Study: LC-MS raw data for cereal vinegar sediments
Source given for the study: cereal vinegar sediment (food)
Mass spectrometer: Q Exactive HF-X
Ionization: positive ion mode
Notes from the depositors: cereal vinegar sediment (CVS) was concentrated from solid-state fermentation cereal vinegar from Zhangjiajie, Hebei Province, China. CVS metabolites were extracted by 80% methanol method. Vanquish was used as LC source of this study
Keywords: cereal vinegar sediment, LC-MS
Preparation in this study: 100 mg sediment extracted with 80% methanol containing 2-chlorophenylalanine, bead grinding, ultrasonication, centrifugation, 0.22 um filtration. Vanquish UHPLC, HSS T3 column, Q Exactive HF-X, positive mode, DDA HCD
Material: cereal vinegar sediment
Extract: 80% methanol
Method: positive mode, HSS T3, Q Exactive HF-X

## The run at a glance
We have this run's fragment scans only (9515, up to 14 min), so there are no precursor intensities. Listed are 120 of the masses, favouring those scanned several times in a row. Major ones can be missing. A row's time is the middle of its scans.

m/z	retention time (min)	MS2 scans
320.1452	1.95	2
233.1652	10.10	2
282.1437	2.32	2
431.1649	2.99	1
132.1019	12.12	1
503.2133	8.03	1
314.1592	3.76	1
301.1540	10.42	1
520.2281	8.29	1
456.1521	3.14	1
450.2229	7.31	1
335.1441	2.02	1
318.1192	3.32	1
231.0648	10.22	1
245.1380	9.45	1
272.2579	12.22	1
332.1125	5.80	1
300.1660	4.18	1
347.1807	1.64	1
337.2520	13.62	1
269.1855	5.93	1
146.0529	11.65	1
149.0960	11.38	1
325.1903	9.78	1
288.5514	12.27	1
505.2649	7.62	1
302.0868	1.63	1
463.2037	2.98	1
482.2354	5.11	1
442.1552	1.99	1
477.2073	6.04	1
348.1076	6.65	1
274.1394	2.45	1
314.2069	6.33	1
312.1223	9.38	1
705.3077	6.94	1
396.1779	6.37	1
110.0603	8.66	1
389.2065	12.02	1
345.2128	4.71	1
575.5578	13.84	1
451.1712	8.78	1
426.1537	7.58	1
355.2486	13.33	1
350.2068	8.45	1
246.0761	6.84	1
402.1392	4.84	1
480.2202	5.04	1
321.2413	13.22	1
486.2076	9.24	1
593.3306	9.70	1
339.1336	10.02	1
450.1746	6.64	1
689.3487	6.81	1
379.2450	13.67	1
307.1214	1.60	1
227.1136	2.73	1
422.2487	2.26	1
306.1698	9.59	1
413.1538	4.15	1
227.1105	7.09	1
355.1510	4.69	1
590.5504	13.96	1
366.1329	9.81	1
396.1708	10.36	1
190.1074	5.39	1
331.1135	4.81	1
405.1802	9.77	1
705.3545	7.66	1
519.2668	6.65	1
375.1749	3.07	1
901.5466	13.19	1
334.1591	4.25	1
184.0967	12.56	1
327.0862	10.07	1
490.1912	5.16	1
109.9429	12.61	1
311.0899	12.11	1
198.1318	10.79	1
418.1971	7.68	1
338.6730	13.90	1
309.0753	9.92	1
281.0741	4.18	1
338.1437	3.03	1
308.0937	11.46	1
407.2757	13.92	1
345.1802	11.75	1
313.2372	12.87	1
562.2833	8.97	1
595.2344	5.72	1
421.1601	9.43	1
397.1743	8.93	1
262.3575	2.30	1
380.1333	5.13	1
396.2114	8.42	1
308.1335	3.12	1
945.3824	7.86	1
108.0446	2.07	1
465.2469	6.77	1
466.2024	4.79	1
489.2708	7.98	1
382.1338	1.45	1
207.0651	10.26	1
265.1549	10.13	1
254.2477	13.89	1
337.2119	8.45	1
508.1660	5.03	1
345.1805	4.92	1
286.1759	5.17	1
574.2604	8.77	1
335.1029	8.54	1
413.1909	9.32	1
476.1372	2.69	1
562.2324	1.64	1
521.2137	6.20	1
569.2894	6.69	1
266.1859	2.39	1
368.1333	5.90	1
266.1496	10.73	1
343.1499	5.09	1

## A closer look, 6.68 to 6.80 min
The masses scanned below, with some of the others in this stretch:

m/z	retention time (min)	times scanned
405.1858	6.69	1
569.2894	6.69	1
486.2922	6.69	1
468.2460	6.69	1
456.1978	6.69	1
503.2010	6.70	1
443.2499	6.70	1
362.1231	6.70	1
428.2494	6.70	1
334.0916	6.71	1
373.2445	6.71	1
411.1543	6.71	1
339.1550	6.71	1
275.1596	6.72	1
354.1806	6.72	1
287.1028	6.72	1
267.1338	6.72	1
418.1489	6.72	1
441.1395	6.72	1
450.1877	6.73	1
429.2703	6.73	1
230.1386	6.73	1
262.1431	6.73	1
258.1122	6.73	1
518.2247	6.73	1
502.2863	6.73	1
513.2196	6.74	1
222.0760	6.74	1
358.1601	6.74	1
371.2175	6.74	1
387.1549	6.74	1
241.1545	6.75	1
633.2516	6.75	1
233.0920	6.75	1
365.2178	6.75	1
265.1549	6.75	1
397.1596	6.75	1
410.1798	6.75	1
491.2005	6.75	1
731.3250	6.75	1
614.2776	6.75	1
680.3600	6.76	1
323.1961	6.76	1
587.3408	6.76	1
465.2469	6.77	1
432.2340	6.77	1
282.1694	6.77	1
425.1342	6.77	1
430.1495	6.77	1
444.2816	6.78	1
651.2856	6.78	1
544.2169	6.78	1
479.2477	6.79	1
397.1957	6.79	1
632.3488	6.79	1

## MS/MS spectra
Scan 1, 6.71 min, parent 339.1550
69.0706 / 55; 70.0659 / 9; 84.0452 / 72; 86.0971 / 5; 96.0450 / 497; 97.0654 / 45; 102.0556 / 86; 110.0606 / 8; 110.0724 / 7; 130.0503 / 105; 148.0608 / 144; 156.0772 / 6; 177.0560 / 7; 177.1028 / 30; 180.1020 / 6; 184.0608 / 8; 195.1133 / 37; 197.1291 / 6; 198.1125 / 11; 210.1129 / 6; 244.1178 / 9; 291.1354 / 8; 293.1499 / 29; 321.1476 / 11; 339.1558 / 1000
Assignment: The ion is C16H23N2O6+. Confidence 1.00. Class: Carboxylic acids and derivatives.
Peak formulas, by exact mass:
- 69.0706 C5H9+
- 84.0452 C4H6NO+
- 96.0450 C5H6NO+
- 97.0654 C6H9O+
- 102.0556 C4H8NO2+
- 130.0503 C5H8NO3+
- 148.0608 C5H10NO4+
- 177.1028 C10H13N2O+
- 195.1133 C10H15N2O2+
- 293.1499 C15H21N2O4+ (CH2O2 lost)
- 339.1558 C16H23N2O6+ precursor

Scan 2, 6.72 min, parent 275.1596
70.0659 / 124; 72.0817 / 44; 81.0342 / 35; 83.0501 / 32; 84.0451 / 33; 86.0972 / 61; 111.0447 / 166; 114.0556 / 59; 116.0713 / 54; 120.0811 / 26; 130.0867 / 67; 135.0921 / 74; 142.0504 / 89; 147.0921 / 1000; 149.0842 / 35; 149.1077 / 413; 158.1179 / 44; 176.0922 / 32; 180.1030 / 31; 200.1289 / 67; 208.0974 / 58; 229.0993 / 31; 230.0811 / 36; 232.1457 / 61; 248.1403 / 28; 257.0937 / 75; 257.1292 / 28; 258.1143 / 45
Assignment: Likely formula C12H22N2O5 ([M+H]+, ion C12H23N2O5+). This scan alone may not settle the call. Confidence 0.79.
Peak formulas, by exact mass:
- 70.0659 C4H8N+
- 72.0817 C4H10N+
- 86.0972 C5H12N+
- 111.0447 C6H7O2+
- 114.0556 C5H8NO2+
- 116.0713 C5H10NO2+
- 130.0867 C6H12NO2+
- 135.0921 C8H11N2+
- 142.0504 C6H8NO3+
- 147.0921 C9H11N2+
- 149.1077 C9H13N2+
- 158.1179 C8H16NO2+
- 200.1289 C10H18NO3+ (C2H5NO2 lost)
- 208.0974 C11H14NO3+

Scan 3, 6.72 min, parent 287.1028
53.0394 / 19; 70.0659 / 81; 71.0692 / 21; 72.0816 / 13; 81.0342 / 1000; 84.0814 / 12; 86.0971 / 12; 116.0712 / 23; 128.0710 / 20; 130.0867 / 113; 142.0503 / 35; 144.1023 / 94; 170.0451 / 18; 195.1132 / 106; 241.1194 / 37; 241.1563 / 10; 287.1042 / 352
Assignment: Best ion formula, uncertain: C15H15N2O4+. Confidence 0.80.
Peak formulas, by exact mass:
- 70.0659 C4H8N+
- 81.0342 C5H5O+
- 287.1042 C15H15N2O4+ precursor

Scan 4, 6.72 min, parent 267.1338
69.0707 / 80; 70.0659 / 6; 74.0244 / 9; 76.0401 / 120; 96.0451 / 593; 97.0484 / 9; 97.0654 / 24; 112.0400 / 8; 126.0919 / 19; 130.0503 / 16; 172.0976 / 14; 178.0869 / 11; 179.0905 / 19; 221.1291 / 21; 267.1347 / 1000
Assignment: Best ion formula, uncertain: C13H19N2O4+. Confidence 0.86. Class: Carboxylic acids and derivatives.
Peak formulas, by exact mass:
- 69.0707 C5H9+
- 76.0401 C2H6NO2+
- 96.0451 C5H6NO+
- 97.0654 C6H9O+
- 267.1347 C13H19N2O4+ precursor

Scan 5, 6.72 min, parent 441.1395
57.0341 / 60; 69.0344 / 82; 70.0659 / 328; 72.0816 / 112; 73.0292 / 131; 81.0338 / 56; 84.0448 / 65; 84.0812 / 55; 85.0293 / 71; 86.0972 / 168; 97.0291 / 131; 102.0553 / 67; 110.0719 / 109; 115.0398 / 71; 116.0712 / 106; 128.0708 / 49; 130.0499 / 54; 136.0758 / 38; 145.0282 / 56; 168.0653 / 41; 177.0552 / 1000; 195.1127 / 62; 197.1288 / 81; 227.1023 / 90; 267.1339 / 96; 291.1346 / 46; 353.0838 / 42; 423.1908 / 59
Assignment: Low-mass fragments fit 130.0499 C5H8NO3+, 116.0712 C5H10NO2+, 115.0398 C5H7O3+, 110.0719 C5H8N3+, 102.0553 C4H8NO2+, 97.0291 C5H5O2+, 86.0972 C5H12N+, 85.0293 C4H5O2+, 84.0812 C5H10N+, 84.0448 C4H6NO+, 81.0338 C5H5O+, 73.0292 C3H5O2+, 72.0816 C4H10N+, 70.0659 C4H8N+, 69.0344 C4H5O+, 57.0341 C3H5O+.

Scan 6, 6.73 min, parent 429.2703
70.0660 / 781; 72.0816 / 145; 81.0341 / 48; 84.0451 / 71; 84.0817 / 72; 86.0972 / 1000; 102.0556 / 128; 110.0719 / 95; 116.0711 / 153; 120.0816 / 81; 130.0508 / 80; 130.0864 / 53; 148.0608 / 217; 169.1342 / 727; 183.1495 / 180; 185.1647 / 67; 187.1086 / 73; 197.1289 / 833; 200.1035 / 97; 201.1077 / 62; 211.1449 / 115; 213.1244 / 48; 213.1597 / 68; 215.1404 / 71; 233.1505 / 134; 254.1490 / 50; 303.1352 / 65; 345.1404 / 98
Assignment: The ion is C20H37N4O6+. Confidence 0.99. Class: Polypeptides.
Peak formulas, by exact mass:
- 70.0660 C4H8N+
- 72.0816 C4H10N+
- 81.0341 C5H5O+
- 84.0451 C4H6NO+
- 84.0817 C5H10N+
- 86.0972 C5H12N+
- 102.0556 C4H8NO2+
- 110.0719 C5H8N3+
- 116.0711 C5H10NO2+
- 120.0816 C8H10N+
- 130.0508 C5H8NO3+
- 130.0864 C6H12NO2+
- 148.0608 C5H10NO4+
- 169.1342 C9H17N2O+
- 183.1495 C10H19N2O+
- 185.1647 C10H21N2O+
- 187.1086 C8H15N2O3+
- 197.1289 C10H17N2O2+
- 200.1035 C8H14N3O3+
- 211.1449 C11H19N2O2+
- 213.1244 C10H17N2O3+
- 213.1597 C11H21N2O2+
- 215.1404 C10H19N2O3+
- 233.1505 C10H21N2O4+

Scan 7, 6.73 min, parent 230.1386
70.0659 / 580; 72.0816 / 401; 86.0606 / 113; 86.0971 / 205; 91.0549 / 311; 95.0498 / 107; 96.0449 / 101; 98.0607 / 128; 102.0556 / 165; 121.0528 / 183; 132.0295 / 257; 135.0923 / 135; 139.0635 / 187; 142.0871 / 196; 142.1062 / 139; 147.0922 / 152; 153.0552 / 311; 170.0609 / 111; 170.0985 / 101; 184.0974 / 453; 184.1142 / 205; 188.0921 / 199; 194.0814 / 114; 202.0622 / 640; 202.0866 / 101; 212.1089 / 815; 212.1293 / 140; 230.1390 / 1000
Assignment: Likely formula C11H19NO4 ([M+H]+, ion C11H20NO4+). Confidence 0.78.
Peak formulas, by exact mass:
- 70.0659 C4H8N+
- 72.0816 C4H10N+
- 86.0606 C4H8NO+
- 86.0971 C5H12N+
- 91.0549 C7H7+
- 95.0498 C6H7O+
- 96.0449 C5H6NO+
- 98.0607 C5H8NO+
- 102.0556 C4H8NO2+
- 121.0528 C7H7NO+•
- 132.0295 C4H6NO4+ (C7H14 lost)
- 139.0635 C7H9NO2+•
- 142.0871 C7H12NO2+ (C4H8O2 lost)
- 153.0552 C8H9O3+
- 184.0974 C9H14NO3+ (C2H6O lost)
- 188.0921 C8H14NO4+ (C3H6 lost)
- 212.1293 C11H18NO3+ (H2O lost)
- 230.1390 C11H20NO4+ precursor

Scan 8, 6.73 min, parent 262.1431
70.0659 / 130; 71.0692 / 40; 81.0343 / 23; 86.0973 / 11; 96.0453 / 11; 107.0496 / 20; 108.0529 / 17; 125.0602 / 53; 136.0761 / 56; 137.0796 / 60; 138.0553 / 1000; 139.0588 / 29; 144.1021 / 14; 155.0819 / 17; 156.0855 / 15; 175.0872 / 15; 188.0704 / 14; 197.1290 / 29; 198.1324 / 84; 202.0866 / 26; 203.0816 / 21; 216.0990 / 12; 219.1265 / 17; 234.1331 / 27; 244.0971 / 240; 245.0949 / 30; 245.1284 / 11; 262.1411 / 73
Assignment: Best ion formula, uncertain: C15H20NO3+. Confidence 0.56.
Peak formulas, by exact mass:
- 70.0659 C4H8N+
- 125.0602 C7H9O2+
- 136.0761 C8H10NO+
- 138.0553 C7H8NO2+

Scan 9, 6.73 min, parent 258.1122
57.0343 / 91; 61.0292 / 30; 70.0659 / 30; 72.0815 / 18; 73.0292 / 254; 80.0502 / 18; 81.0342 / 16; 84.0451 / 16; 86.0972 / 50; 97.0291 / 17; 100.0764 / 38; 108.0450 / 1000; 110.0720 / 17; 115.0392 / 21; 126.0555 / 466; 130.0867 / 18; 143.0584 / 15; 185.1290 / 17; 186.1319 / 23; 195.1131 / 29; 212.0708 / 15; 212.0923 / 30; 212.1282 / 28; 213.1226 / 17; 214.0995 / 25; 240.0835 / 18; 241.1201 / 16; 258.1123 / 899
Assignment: The ion is C15H16NO3+. Confidence 0.99.
Peak formulas, by exact mass:
- 57.0343 C3H5O+
- 73.0292 C3H5O2+
- 108.0450 C6H6NO+
- 126.0555 C6H8NO2+
- 258.1123 C15H16NO3+ precursor

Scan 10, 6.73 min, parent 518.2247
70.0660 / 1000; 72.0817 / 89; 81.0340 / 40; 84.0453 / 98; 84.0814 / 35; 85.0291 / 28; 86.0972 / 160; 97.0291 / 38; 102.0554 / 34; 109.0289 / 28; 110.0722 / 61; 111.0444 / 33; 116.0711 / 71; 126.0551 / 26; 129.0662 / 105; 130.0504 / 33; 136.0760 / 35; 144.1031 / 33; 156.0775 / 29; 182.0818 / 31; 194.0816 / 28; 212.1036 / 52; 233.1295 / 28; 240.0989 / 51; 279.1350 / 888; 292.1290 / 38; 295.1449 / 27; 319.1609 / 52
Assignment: Likely formula C24H31N5O8 ([M+H]+, ion C24H32N5O8+). Confidence 0.99.
Peak formulas, by exact mass:
- 70.0660 C4H8N+
- 72.0817 C4H10N+
- 81.0340 C5H5O+
- 84.0453 C4H6NO+
- 86.0972 C5H12N+
- 110.0722 C5H8N3+
- 116.0711 C5H10NO2+
- 129.0662 C5H9N2O2+
- 212.1036 C9H14N3O3+
- 240.0989 C10H14N3O4+
- 279.1350 C14H19N2O4+

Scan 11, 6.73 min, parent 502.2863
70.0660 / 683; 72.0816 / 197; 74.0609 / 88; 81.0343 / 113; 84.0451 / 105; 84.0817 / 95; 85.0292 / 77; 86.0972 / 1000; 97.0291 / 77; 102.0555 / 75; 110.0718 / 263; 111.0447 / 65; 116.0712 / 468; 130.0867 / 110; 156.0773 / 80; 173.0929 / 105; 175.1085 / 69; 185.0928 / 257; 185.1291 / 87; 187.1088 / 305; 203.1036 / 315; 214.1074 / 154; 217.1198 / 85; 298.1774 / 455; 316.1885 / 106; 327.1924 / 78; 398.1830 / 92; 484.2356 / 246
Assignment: Likely formula C22H39N5O8 ([M+H]+, ion C22H40N5O8+). Confidence 0.94.
Peak formulas, by exact mass:
- 70.0660 C4H8N+
- 72.0816 C4H10N+
- 74.0609 C3H8NO+
- 81.0343 C5H5O+
- 84.0451 C4H6NO+
- 84.0817 C5H10N+
- 85.0292 C4H5O2+
- 86.0972 C5H12N+
- 97.0291 C5H5O2+
- 102.0555 C4H8NO2+
- 110.0718 C5H8N3+
- 111.0447 C6H7O2+
- 116.0712 C5H10NO2+
- 130.0867 C6H12NO2+
- 156.0773 C6H10N3O2+
- 173.0929 C7H13N2O3+
- 175.1085 C7H15N2O3+
- 185.0928 C8H13N2O3+
- 185.1291 C9H17N2O2+
- 187.1088 C8H15N2O3+
- 203.1036 C8H15N2O4+
- 217.1198 C9H17N2O4+
- 298.1774 C14H24N3O4+
- 316.1885 C14H26N3O5+
- 327.1924 C16H27N2O5+
- 398.1830 C19H28NO8+

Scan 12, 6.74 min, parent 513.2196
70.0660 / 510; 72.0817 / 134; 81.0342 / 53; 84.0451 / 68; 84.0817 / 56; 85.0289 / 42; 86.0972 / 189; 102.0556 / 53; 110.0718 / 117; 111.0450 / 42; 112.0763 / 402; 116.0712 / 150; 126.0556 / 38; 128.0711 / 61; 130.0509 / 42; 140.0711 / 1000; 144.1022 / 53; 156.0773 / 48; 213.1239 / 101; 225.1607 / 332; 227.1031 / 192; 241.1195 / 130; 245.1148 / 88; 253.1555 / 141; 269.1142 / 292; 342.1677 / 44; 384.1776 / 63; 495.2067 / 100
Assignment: Low-mass fragments fit 144.1022 C7H14NO2+, 140.0711 C7H10NO2+, 128.0711 C6H10NO2+, 116.0712 C5H10NO2+, 112.0763 C6H10NO+, 110.0718 C5H8N3+, 102.0556 C4H8NO2+, 86.0972 C5H12N+, 84.0817 C5H10N+, 84.0451 C4H6NO+, 81.0342 C5H5O+, 72.0817 C4H10N+, 70.0660 C4H8N+.

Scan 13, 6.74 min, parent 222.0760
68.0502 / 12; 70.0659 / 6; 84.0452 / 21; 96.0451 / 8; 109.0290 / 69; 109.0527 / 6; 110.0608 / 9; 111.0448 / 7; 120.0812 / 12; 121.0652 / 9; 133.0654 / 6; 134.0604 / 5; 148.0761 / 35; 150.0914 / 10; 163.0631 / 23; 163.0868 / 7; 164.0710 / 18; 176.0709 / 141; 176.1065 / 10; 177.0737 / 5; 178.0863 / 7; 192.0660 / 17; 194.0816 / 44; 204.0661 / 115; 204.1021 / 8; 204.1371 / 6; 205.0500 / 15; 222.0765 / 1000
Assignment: The ion is C11H12NO4+. Confidence 1.00.
Peak formulas, by exact mass:
- 68.0502 C4H6N+
- 70.0659 C4H8N+
- 84.0452 C4H6NO+
- 96.0451 C5H6NO+
- 109.0290 C6H5O2+
- 110.0608 C6H8NO+
- 111.0448 C6H7O2+
- 120.0812 C8H10N+
- 121.0652 C8H9O+
- 133.0654 C9H9O+ (C2H3NO3 lost)
- 148.0761 C9H10NO+ (C2H2O3 lost)
- 150.0914 C9H12NO+ (C2O3 lost)
- 163.0631 C9H9NO2+•
- 164.0710 C9H10NO2+ (C2H2O2 lost)
- 176.0709 C10H10NO2+ (CH2O2 lost)
- 178.0863 C10H12NO2+ (CO2 lost)
- 192.0660 C10H10NO3+ (CH2O lost)
- 194.0816 C10H12NO3+ (CO lost)
- 204.0661 C11H10NO3+ (H2O lost)
- 205.0500 C11H9O4+ (NH3 lost)
- 222.0765 C11H12NO4+ precursor

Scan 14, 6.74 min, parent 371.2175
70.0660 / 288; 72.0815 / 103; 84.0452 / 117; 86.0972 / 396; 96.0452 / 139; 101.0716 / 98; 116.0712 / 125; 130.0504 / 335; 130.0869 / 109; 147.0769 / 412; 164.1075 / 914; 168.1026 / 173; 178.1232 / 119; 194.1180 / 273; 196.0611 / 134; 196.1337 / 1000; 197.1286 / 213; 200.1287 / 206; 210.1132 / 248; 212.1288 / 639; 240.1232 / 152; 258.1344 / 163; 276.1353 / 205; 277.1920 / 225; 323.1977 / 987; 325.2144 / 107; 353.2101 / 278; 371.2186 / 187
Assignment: The ion is C18H31N2O6+. Confidence 0.99.
Peak formulas, by exact mass:
- 70.0660 C4H8N+
- 72.0815 C4H10N+
- 84.0452 C4H6NO+
- 86.0972 C5H12N+
- 96.0452 C5H6NO+
- 101.0716 C4H9N2O+
- 116.0712 C5H10NO2+
- 130.0504 C5H8NO3+
- 130.0869 C6H12NO2+
- 147.0769 C5H11N2O3+
- 164.1075 C10H14NO+
- 168.1026 C9H14NO2+
- 178.1232 C11H16NO+
- 194.1180 C11H16NO2+
- 196.0611 C9H10NO4+
- 196.1337 C11H18NO2+
- 197.1286 C10H17N2O2+
- 200.1287 C10H18NO3+
- 210.1132 C11H16NO3+
- 212.1288 C11H18NO3+
- 240.1232 C12H18NO4+
- 258.1344 C12H20NO5+
- 277.1920 C16H25N2O2+ (C2H6O4 lost)
- 323.1977 C17H27N2O4+ (CH4O2 lost)
- 325.2144 C17H29N2O4+ (CH2O2 lost)
- 371.2186 C18H31N2O6+ precursor

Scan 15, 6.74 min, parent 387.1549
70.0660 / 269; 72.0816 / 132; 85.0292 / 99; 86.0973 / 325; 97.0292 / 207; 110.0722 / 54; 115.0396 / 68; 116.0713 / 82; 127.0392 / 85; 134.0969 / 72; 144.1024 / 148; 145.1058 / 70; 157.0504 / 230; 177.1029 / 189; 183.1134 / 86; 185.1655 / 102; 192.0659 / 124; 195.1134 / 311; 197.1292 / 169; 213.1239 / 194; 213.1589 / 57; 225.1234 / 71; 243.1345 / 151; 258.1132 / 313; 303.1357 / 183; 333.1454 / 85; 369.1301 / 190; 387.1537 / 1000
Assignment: Mass differences fit C5H7NO3 to 258.1132. Tentative formulas, best first: C20H23N2O6+ 0.68. Top candidate: [M+H]+ of C20H22N2O6. Under C20H23N2O6+: peaks explained: 333.1454 C17H21N2O5+, 303.1357 C16H19N2O4+, 258.1132 C15H16NO3+, 213.1239 C10H17N2O3+, 197.1292 C10H17N2O2+, 195.1134 C10H15N2O2+, 192.0659 C10H10NO3+, 183.1134 C9H15N2O2+, 177.1029 C10H13N2O+, 157.0504 C7H9O4+, 144.1024 C7H14NO2+, 134.0969 C9H12N+, 127.0392 C6H7O3+, 116.0713 C5H10NO2+, 115.0396 C5H7O3+, 97.0292 C5H5O2+, 86.0973 C5H12N+, 85.0292 C4H5O2+, 72.0816 C4H10N+, 70.0660 C4H8N+.

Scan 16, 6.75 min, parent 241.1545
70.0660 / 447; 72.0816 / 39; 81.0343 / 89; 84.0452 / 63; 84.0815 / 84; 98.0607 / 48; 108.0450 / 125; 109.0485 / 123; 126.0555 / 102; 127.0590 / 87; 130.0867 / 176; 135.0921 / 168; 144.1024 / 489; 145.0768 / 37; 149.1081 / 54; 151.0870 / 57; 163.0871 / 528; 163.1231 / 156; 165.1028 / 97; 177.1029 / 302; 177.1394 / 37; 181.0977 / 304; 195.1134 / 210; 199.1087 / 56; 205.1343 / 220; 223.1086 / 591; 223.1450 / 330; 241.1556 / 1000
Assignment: Best ion formula, uncertain: C12H21N2O3+. Confidence 0.85.
Ranked candidates for C12H20N2O3 [M+H]+:
- 0.08 CCC(C)(O)c1cnc(CC(C)C)c(=O)n1O
- 0.03 CC(C)Cc1ncc(CC(C)(O)CO)[nH]c1=O (in silico)
- 0.89 something else
Peak formulas, by exact mass:
- 70.0660 C4H8N+
- 72.0816 C4H10N+
- 81.0343 C5H5O+
- 84.0452 C4H6NO+
- 84.0815 C5H10N+
- 98.0607 C5H8NO+
- 108.0450 C6H6NO+
- 126.0555 C6H8NO2+
- 130.0867 C6H12NO2+
- 135.0921 C8H11N2+
- 144.1024 C7H14NO2+ (C5H7NO lost)
- 145.0768 C9H9N2+
- 149.1081 C9H13N2+ (C3H8O3 lost)
- 151.0870 C8H11N2O+ (C4H10O2 lost)
- 163.0871 C9H11N2O+
- 163.1231 C10H15N2+ (C2H6O3 lost)
- 165.1028 C9H13N2O+ (C3H8O2 lost)
- 177.1029 C10H13N2O+
- 177.1394 C11H17N2+ (CH2O2 + H2O lost)
- 181.0977 C9H13N2O2+ (C3H8O lost)
- 195.1134 C10H15N2O2+ (C2H6O lost)
- 199.1087 C9H15N2O3+ (C3H6 lost)
- 205.1343 C12H17N2O+ (2 H2O lost)
- 223.1450 C12H19N2O2+ (H2O lost)
- 241.1556 C12H21N2O3+ precursor

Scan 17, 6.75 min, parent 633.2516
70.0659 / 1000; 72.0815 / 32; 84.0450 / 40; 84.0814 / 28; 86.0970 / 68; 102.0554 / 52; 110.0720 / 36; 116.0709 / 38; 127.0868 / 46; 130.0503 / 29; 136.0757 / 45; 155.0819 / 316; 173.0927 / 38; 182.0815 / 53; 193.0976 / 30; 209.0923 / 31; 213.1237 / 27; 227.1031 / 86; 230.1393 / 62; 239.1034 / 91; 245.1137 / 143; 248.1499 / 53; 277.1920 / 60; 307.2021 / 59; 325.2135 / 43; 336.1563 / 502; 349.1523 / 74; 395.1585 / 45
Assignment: Low-mass fragments fit 155.0819 C7H11N2O2+, 102.0554 C4H8NO2+, 86.0970 C5H12N+, 70.0659 C4H8N+.

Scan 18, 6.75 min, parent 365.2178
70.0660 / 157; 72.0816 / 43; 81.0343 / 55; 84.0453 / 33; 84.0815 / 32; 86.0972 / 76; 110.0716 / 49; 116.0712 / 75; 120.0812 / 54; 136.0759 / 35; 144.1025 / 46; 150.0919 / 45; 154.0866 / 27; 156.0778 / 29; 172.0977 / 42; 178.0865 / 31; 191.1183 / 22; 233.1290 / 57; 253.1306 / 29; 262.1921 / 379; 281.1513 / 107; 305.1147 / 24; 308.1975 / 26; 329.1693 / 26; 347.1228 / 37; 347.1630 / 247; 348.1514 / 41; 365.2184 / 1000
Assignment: Best ion formula, uncertain: C18H29N4O4+. Confidence 0.54.
Peak formulas, by exact mass:
- 70.0660 C4H8N+
- 72.0816 C4H10N+
- 81.0343 C5H5O+
- 84.0453 C4H6NO+
- 84.0815 C5H10N+
- 86.0972 C5H12N+
- 110.0716 C5H8N3+
- 116.0712 C5H10NO2+
- 120.0812 C8H10N+
- 136.0759 C8H10NO+
- 144.1025 C7H14NO2+
- 150.0919 C9H12NO+
- 154.0866 C8H12NO2+
- 156.0778 C6H10N3O2+
- 172.0977 C8H14NO3+
- 178.0865 C10H12NO2+
- 191.1183 C11H15N2O+
- 233.1290 C13H17N2O2+
- 253.1306 C11H17N4O3+
- 262.1921 C15H24N3O+
- 281.1513 C14H21N2O4+ (C4H8N2 lost)
- 308.1975 C16H26N3O3+ (C2H3NO lost)
- 365.2184 C18H29N4O4+ precursor

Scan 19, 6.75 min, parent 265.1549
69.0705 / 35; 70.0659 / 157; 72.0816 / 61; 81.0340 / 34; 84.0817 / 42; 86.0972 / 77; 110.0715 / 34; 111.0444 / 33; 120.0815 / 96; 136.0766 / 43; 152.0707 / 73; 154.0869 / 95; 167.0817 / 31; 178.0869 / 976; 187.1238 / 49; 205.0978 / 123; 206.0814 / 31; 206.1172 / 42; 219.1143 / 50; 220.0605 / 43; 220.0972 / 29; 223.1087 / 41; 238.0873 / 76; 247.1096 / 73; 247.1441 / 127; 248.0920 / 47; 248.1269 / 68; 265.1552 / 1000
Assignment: Best ion formula, uncertain: C14H21N2O3+. Confidence 0.81.
Peak formulas, by exact mass:
- 70.0659 C4H8N+
- 72.0816 C4H10N+
- 84.0817 C5H10N+
- 86.0972 C5H12N+
- 120.0815 C8H10N+
- 136.0766 C8H10NO+
- 152.0707 C8H10NO2+
- 154.0869 C8H12NO2+
- 178.0869 C10H12NO2+ (C4H9NO lost)
- 187.1238 C12H15N2+ (C2H6O3 lost)
- 205.0978 C11H13N2O2+ (C3H8O lost)
- 219.1143 C12H15N2O2+ (C2H6O lost)
- 223.1087 C11H15N2O3+ (C3H6 lost)
- 265.1552 C14H21N2O3+ precursor

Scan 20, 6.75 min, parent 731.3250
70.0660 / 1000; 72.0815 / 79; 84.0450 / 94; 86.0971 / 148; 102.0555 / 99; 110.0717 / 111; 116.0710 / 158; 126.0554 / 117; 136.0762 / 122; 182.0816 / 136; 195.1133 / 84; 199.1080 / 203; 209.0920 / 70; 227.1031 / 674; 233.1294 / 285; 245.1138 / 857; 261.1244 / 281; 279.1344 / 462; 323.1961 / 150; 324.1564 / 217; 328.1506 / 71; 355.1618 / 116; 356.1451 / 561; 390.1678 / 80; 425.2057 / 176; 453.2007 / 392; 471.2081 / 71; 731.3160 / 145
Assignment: Likely formula C34H46N6O12 ([M+H]+, ion C34H47N6O12+). Confidence 0.95. Class: Polypeptides.
Peak formulas, by exact mass:
- 70.0660 C4H8N+
- 72.0815 C4H10N+
- 84.0450 C4H6NO+
- 86.0971 C5H12N+
- 102.0555 C4H8NO2+
- 110.0717 C5H8N3+
- 116.0710 C5H10NO2+
- 126.0554 C6H8NO2+
- 136.0762 C8H10NO+
- 182.0816 C9H12NO3+
- 195.1133 C10H15N2O2+
- 199.1080 C9H15N2O3+
- 227.1031 C10H15N2O4+
- 233.1294 C13H17N2O2+
- 245.1138 C10H17N2O5+
- 261.1244 C14H17N2O3+
- 279.1344 C14H19N2O4+
- 324.1564 C15H22N3O5+
- 356.1451 C27H18N+
- 390.1678 C19H24N3O6+
- 425.2057 C19H29N4O7+
- 453.2007 C20H29N4O8+

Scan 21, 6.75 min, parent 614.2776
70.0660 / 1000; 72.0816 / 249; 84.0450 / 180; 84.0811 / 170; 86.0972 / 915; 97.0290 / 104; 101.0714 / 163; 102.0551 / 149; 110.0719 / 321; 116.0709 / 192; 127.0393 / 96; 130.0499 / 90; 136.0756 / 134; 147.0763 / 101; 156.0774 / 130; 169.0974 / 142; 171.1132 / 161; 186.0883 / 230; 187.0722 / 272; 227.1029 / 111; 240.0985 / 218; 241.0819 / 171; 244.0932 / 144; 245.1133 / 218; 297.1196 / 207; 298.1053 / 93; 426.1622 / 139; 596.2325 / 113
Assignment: Low-mass fragments fit 156.0774 C6H10N3O2+, 130.0499 C5H8NO3+, 127.0393 C6H7O3+, 116.0709 C5H10NO2+, 110.0719 C5H8N3+, 102.0551 C4H8NO2+, 101.0714 C4H9N2O+, 97.0290 C5H5O2+, 86.0972 C5H12N+, 84.0811 C5H10N+, 84.0450 C4H6NO+, 72.0816 C4H10N+, 70.0660 C4H8N+.

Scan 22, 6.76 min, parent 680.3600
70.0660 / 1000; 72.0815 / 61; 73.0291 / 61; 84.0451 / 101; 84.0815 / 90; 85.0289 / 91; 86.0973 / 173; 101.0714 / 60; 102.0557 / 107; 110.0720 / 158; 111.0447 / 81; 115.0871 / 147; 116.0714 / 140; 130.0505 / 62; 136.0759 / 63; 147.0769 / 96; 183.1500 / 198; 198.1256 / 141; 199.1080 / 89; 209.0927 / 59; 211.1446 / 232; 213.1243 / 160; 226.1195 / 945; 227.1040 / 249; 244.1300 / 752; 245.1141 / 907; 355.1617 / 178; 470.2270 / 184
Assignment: Low-mass fragments fit 147.0769 C5H11N2O3+, 130.0505 C5H8NO3+, 116.0714 C5H10NO2+, 115.0871 C5H11N2O+, 111.0447 C6H7O2+, 110.0720 C5H8N3+, 102.0557 C4H8NO2+, 101.0714 C4H9N2O+, 86.0973 C5H12N+, 85.0289 C4H5O2+, 84.0815 C5H10N+, 84.0451 C4H6NO+, 73.0291 C3H5O2+, 72.0815 C4H10N+, 70.0660 C4H8N+.

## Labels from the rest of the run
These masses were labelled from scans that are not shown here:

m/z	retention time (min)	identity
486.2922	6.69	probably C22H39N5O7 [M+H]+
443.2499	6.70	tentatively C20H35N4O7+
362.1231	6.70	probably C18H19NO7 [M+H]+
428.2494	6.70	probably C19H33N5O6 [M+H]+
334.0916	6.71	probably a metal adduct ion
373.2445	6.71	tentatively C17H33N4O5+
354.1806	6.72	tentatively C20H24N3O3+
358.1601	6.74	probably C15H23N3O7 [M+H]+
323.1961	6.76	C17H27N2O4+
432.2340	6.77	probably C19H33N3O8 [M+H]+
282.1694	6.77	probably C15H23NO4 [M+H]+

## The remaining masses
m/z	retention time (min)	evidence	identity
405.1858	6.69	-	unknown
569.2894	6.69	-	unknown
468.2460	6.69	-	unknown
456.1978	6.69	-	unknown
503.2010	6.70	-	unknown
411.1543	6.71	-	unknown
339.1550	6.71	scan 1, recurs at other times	C16H23N2O6+ (perhaps background, or a peak's tail)
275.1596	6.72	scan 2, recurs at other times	probably C12H22N2O5 [M+H]+ (perhaps background, or a peak's tail)
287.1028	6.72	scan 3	tentatively C15H15N2O4+
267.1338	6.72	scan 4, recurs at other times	tentatively C13H19N2O4+ (perhaps background, or a peak's tail)
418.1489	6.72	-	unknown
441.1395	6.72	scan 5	unknown
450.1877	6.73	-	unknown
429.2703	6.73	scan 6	C20H37N4O6+
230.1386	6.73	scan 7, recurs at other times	probably C11H19NO4 [M+H]+ (perhaps background, or a peak's tail)
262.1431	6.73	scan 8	tentatively C15H20NO3+
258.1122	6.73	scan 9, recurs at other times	C15H16NO3+ (perhaps background, or a peak's tail)
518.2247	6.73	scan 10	probably C24H31N5O8 [M+H]+
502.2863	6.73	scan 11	probably C22H39N5O8 [M+H]+
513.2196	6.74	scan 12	unknown
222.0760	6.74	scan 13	C11H12NO4+
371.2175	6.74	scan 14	C18H31N2O6+
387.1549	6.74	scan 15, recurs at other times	unknown (perhaps background, or a peak's tail)
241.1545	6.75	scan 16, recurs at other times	tentatively C12H21N2O3+ (perhaps background, or a peak's tail)
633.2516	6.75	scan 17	unknown
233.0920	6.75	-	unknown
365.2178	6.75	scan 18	tentatively C18H29N4O4+
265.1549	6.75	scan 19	tentatively C14H21N2O3+
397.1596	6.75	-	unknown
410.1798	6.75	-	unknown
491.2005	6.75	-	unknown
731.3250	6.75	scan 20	probably C34H46N6O12 [M+H]+
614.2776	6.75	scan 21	unknown
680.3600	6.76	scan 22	unknown
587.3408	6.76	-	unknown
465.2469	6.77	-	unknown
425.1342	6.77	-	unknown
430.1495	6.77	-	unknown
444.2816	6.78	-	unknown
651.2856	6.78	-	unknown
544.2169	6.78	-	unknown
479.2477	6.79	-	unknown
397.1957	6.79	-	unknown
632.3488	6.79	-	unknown